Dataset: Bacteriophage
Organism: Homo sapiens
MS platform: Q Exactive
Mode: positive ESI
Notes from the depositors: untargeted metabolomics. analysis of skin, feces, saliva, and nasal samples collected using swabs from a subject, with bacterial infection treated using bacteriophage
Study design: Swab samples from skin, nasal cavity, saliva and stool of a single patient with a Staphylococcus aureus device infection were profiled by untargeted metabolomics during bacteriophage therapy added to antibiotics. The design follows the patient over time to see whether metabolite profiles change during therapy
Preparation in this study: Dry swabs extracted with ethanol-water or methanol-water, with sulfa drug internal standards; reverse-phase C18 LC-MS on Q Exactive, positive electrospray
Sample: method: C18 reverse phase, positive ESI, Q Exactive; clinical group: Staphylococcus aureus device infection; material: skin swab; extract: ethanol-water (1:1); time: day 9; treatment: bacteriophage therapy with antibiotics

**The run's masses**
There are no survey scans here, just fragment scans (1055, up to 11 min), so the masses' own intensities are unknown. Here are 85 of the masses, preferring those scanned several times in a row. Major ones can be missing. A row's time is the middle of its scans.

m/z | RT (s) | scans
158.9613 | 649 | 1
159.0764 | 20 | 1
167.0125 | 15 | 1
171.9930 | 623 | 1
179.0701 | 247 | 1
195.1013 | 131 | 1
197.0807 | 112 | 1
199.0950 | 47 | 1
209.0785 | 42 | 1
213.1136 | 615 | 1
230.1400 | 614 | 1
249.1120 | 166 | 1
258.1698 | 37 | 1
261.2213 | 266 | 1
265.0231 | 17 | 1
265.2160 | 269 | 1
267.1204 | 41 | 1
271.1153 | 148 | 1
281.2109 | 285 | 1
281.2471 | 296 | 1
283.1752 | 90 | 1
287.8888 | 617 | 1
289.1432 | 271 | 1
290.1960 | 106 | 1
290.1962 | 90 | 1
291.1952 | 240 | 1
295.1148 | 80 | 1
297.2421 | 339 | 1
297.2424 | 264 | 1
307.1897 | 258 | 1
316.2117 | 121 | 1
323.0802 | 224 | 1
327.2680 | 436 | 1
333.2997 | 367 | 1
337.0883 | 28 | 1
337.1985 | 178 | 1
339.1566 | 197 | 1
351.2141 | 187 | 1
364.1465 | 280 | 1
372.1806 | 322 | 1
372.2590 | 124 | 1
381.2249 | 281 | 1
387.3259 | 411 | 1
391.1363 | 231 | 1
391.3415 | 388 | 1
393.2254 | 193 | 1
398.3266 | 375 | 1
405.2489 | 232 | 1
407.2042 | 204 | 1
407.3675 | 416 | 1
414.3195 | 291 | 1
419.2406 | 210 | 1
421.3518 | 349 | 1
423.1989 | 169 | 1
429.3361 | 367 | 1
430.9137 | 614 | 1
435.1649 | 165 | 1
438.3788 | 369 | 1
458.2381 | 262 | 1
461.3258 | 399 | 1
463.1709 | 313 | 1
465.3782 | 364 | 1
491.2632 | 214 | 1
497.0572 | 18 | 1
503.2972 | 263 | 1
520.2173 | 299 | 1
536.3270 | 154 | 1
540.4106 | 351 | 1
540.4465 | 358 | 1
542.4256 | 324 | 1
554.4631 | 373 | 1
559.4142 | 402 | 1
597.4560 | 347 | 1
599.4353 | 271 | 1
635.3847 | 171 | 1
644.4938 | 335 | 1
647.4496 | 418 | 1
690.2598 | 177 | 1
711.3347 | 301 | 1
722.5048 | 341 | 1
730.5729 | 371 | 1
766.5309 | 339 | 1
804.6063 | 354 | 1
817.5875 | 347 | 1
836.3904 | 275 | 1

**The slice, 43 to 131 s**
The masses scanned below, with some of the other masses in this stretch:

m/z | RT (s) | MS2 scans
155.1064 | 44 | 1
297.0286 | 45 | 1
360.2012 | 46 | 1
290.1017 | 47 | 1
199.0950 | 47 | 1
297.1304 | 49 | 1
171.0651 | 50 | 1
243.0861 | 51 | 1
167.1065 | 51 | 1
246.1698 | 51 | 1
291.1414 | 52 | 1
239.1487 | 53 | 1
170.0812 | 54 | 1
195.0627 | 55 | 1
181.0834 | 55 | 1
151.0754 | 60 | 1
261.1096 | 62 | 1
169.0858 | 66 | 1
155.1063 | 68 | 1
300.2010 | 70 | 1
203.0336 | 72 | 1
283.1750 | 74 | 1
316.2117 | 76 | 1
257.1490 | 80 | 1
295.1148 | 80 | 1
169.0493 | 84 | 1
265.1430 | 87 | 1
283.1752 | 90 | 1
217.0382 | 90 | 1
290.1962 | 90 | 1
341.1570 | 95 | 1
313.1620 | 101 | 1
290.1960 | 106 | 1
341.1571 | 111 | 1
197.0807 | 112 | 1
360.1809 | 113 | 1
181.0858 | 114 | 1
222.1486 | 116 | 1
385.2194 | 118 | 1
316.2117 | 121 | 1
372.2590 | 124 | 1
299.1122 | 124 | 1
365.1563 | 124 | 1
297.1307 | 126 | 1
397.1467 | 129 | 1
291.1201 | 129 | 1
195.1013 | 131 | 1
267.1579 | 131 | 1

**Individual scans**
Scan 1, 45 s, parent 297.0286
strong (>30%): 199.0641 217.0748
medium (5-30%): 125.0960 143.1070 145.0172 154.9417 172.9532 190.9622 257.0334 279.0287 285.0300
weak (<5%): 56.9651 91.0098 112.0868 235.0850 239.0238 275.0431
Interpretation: No confident match or formula.

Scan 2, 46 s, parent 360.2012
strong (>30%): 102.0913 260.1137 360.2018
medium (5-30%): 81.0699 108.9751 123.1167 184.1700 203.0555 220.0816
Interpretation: Precursor ion composition C17H30NO7+; no structure assigned.
Peak formulas, by exact mass:
360.2018: precursor
260.1137: C11H18NO6+
220.0816: C8H14NO6+
203.0555: C8H11O6+
184.1700: C11H22NO+
123.1167: C9H15+
81.0699: C6H9+

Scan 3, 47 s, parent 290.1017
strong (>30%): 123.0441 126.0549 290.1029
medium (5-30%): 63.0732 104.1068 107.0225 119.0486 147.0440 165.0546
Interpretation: Ion C15H16NO5+, likely [M+H]+ of C15H15NO5; structure open. Estimated probability 0.88.
Peak formulas, by exact mass:
290.1029: precursor
165.0546: C9H9O3+
147.0440: C9H7O2+
126.0549: C6H8NO2+
123.0441: C7H7O2+
119.0486: C8H7O+

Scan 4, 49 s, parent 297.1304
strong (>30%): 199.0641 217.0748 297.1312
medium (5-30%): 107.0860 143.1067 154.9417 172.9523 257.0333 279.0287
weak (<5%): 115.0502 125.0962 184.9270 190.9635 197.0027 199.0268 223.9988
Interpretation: Small ions: 143.1067 C8H15O2+, 125.0962 C8H13O+, 115.0502 C4H7N2O2+, 107.0860 C8H11+.

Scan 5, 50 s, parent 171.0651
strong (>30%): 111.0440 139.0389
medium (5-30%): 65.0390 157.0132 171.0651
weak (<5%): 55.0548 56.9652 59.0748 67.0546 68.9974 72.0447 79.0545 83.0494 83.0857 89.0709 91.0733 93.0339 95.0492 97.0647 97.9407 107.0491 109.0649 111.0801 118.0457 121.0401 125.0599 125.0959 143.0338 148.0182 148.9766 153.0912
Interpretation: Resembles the [M+H]+ spectrum of 2,6-Dimethoxy-4-methylphenol (COc1cc(C)cc(OC)c1O, m/z 169.0859); the precursor differs by +O -CH2. Ion C8H11O4+, neutral C8H10O4. The formula is firmer than the structure.
Peak formulas, by exact mass:
171.0651: precursor
139.0389: C7H7O3+ loss of CH4O
111.0440: C6H7O2+ loss of C2H4O2
109.0649: C7H9O+ loss of CH2O3
107.0491: C7H7O+ loss of CH2O2 + H2O
95.0492: C6H7O+ loss of C2H4O3
93.0339: C6H5O+ loss of C2H6O3
83.0494: C5H7O+ loss of C3H4O3
79.0545: C6H7+ loss of C2H4O4
67.0546: C5H7+
65.0390: C5H5+

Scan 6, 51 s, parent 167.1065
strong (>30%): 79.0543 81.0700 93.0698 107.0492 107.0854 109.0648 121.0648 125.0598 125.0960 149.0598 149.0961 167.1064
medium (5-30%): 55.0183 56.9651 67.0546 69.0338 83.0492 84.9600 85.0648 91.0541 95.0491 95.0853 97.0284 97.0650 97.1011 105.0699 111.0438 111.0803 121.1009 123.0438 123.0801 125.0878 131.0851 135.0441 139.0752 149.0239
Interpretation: Ion C10H15O2+, likely [M+H]+ of C10H14O2; structure open. Estimated probability 0.84.
Peak formulas, by exact mass:
167.1064: precursor
149.0961: C10H13O+ loss of H2O
139.0752: C8H11O2+ loss of C2H4
131.0851: C10H11+ loss of 2 H2O
125.0960: C8H13O+ loss of C2H2O
125.0598: C7H9O2+ loss of C3H6
123.0801: C8H11O+ loss of C2H4O
123.0438: C7H7O2+ loss of C3H8
121.1009: C9H13+ loss of CH2O2
121.0648: C8H9O+ loss of C2H6O
111.0803: C7H11O+ loss of C3H4O
111.0438: C6H7O2+ loss of C4H8
109.0648: C7H9O+ loss of C3H6O
107.0854: C8H11+ loss of C2H4O2
107.0492: C7H7O+ loss of C3H8O
105.0699: C8H9+ loss of C2H6O2
97.1011: C7H13+ loss of C3H2O2
97.0650: C6H9O+ loss of C4H6O
97.0284: C5H5O2+ loss of C5H10
95.0853: C7H11+ loss of C3H4O2
95.0491: C6H7O+ loss of C4H8O
93.0698: C7H9+ loss of C3H6O2
91.0541: C7H7+ loss of C3H8O2
85.0648: C5H9O+ loss of C5H6O
83.0492: C5H7O+ loss of C5H8O
81.0700: C6H9+ loss of C4H6O2
79.0543: C6H7+ loss of C4H8O2
69.0338: C4H5O+ loss of C6H10O
67.0546: C5H7+
55.0183: C3H3O+

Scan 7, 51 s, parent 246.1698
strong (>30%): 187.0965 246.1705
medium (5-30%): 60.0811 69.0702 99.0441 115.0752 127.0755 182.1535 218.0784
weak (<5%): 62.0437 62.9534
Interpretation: Ion C12H24NO4+, likely [M]+ of C12H24NO4; structure open. Estimated probability 0.88.
Peak formulas, by exact mass:
246.1705: precursor
187.0965: C9H15O4+ loss of C3H9N
182.1535: C11H20NO+ loss of CH2O2 + H2O
127.0755: C7H11O2+
115.0752: C6H11O2+
99.0441: C5H7O2+
69.0702: C5H9+
60.0811: C3H10N+

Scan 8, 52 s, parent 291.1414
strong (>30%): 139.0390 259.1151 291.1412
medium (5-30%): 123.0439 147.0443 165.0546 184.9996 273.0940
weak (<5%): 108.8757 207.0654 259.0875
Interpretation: Candidate ion formulas, none certain: C11H24NaO7+, score 0.39. Losses from the precursor: CH4O to 259.1151. Small ions: 123.0439 C7H7O2+.

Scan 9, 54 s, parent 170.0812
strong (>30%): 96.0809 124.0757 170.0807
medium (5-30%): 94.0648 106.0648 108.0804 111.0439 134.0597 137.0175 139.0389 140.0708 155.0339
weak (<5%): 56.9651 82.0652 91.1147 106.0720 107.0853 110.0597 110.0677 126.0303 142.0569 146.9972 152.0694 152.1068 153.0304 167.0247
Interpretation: Ion C8H12NO3+, likely [M+H]+ of C8H11NO3; structure open. Estimated probability 0.82.
Peak formulas, by exact mass:
170.0807: precursor
140.0708: C7H10NO2+ loss of CH2O
139.0389: C7H7O3+ loss of CH5N
134.0597: C8H8NO+ loss of 2 H2O
124.0757: C7H10NO+ loss of CH2O2
111.0439: C6H7O2+ loss of C2H5NO
110.0597: C6H8NO+ loss of C2H4O2
108.0804: C7H10N+ loss of CH2O3
106.0648: C7H8N+ loss of CH2O2 + H2O
96.0809: C6H10N+ loss of C2H2O3
94.0648: C6H8N+ loss of C2H4O3

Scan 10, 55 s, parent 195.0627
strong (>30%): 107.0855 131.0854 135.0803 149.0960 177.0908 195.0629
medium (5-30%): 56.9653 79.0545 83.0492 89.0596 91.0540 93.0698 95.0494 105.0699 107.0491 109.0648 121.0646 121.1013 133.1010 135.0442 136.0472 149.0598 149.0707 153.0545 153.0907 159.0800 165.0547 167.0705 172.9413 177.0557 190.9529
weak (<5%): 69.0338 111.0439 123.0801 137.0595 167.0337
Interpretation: Tentative composition C8H12NaO4+.

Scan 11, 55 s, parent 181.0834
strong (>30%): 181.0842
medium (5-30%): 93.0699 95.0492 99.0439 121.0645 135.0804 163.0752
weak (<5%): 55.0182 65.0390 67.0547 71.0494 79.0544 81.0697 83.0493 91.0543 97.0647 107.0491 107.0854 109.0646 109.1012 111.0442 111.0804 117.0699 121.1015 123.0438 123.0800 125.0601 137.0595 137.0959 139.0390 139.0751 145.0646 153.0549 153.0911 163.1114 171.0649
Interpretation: Small ions: 125.0601 C7H9O2+, 123.0438 C7H7O2+, 111.0804 C7H11O+, 111.0442 C6H7O2+, 109.1012 C8H13+, 109.0646 C7H9O+, 107.0491 C7H7O+, 99.0439 C5H7O2+, 97.0647 C6H9O+, 83.0493 C5H7O+, 81.0697 C6H9+, 71.0494 C4H7O+, 67.0547 C5H7+, 55.0182 C3H3O+.

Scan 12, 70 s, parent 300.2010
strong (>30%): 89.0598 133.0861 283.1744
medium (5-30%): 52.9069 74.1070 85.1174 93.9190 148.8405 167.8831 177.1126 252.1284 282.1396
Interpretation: [M+NH4]+ of C12H26O7, probably Hexaethylene glycol, OCCOCCOCCOCCOCCOCCO. This scan alone may not settle the call. Estimated probability 0.88.
Peak formulas, by exact mass:
283.1744: C12H27O7+ loss of NH3
133.0861: C6H13O3+ (piece *CCOCCOCCO)
89.0598: C4H9O2+ (piece *CCOCCO)
Structure candidates for C12H26O7 [M+NH4]+, most likely first:
Hexaethylene glycol, OCCOCCOCCOCCOCCOCCO (0.88)
none of these (0.12)

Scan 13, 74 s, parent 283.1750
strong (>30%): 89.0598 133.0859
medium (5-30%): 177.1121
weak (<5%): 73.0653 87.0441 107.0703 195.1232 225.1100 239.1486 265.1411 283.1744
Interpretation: Appears at about the same time as scan 12, and together they fit one molecule, C12H26O7, as [M+NH4]+ there and [M+H]+ here. [M+H]+, C12H26O7, OCCOCCOCCOCCOCCOCCO, Hexaethylene glycol [level 2].
Peak formulas, by exact mass:
283.1744: precursor
239.1486: C10H23O6+ loss of C2H4O
195.1232: C8H19O5+ (piece *OCCOCCOCCOCCO)
177.1121: C8H17O4+ (piece *CCOCCOCCOCCO)
133.0859: C6H13O3+ (piece *CCOCCOCCO)
89.0598: C4H9O2+ (piece *CCOCCO)
87.0441: C4H7O2+

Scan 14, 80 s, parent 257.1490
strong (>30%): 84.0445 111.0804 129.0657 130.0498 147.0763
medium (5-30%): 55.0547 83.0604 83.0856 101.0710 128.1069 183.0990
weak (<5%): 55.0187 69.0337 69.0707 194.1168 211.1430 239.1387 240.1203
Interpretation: Composition C12H21N2O4+; not identified further. Estimated probability 1.00.
Peak formulas, by exact mass:
147.0763: C5H11N2O3+
130.0498: C5H8NO3+
129.0657: C5H9N2O2+
128.1069: C7H14NO+
111.0804: C7H11O+
101.0710: C4H9N2O+
84.0445: C4H6NO+
83.0856: C6H11+
83.0604: C4H7N2+
69.0337: C4H5O+
55.0547: C4H7+

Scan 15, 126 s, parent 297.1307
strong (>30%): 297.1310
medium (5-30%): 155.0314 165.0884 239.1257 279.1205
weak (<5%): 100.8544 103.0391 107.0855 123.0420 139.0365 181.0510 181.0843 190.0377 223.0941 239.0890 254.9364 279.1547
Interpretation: Ion C13H22NaO6+, likely [M+Na]+ of C13H22O6; structure open. Estimated probability 0.98.
Peak formulas, by exact mass:
297.1310: precursor
279.1205: C13H20NaO5+ loss of H2O
239.1257: C11H20NaO4+ loss of C2H2O2
239.0890: C10H16NaO5+ loss of C3H6O
223.0941: C10H16NaO4+ loss of C3H6O2
181.0843: C8H14NaO3+
165.0884: C8H14NaO2+
155.0314: C5H8NaO4+
139.0365: C5H8NaO3+
123.0420: C5H8NaO2+
107.0855: C8H11+
103.0391: C4H7O3+

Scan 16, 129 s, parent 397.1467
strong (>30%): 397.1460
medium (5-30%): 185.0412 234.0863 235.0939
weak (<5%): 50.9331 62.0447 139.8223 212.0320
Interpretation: Ion C17H26NaO9+, likely [M+Na]+ of C17H26O9; structure open. Estimated probability 0.94.
Peak formulas, by exact mass:
397.1460: precursor
235.0939: C11H16NaO4+
234.0863: C11H15NaO4+•
212.0320: C9H8O6+•
185.0412: C6H10NaO5+
Structure candidates for C17H26O9 [M+Na]+, most likely first:
Dihydrosyringin, COc1cc(CCCO)cc(OC)c1OC1OC(CO)C(O)C(O)C1O (0.53)
none of these (0.47)

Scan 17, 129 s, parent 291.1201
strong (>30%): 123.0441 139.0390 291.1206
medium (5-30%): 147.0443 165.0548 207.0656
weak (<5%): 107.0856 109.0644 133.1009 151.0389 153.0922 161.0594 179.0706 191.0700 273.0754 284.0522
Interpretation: Composition C14H20NaO5+; not identified further. This ion alone may not settle the call. Estimated probability 0.95.
Peak formulas, by exact mass:
291.1206: precursor
207.0656: C11H11O4+
165.0548: C9H9O3+
151.0389: C8H7O3+
147.0443: C9H7O2+
139.0390: C7H7O3+
123.0441: C7H7O2+

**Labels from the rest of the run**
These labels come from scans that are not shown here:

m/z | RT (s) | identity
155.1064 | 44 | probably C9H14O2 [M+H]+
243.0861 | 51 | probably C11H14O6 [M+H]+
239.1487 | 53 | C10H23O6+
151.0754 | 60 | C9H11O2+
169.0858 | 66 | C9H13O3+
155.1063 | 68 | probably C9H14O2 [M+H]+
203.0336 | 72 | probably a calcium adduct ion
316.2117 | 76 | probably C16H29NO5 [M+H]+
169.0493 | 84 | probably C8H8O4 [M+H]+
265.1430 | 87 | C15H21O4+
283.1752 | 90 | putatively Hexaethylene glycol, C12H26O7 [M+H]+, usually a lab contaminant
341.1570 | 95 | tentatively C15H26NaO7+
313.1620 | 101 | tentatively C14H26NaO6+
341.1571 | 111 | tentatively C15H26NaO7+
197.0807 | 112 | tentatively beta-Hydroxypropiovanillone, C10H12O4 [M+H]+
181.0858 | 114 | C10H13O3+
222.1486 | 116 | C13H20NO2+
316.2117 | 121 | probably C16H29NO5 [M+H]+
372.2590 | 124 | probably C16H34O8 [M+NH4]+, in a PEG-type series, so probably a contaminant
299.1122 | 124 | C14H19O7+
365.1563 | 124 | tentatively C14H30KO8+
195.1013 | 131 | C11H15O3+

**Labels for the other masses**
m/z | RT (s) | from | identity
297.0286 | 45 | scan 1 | not assigned
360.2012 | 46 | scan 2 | C17H30NO7+
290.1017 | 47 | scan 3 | probably C15H15NO5 [M+H]+
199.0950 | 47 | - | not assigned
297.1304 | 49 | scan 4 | not assigned
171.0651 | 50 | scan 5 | probably C8H10O4 [M+H]+
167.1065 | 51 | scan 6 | probably C10H14O2 [M+H]+
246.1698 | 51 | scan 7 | probably C12H24NO4 [M]+
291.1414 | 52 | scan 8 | not assigned
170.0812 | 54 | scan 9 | probably C8H11NO3 [M+H]+
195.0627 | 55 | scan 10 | tentatively C8H12NaO4+
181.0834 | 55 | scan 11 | not assigned
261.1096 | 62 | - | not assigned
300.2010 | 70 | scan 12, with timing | probably [M+NH4]+ of the molecule that gives 283.1750 (putatively Hexaethylene glycol), usually a lab contaminant
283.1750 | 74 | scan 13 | putatively Hexaethylene glycol, C12H26O7 [M+H]+, usually a lab contaminant
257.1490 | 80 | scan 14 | C12H21N2O4+
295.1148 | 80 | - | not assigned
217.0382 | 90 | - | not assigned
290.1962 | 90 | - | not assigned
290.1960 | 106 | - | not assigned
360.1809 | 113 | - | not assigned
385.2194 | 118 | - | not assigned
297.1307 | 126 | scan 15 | probably C13H22O6 [M+Na]+
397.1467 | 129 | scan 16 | probably C17H26O9 [M+Na]+
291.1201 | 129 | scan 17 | probably C14H20NaO5+
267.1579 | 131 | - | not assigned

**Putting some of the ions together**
- At 74 s, 2 masses probably come from one molecule, putatively Hexaethylene glycol (C12H26O7), usually a lab contaminant: 283.1750 [M+H]+ and 300.2010 [M+NH4]+.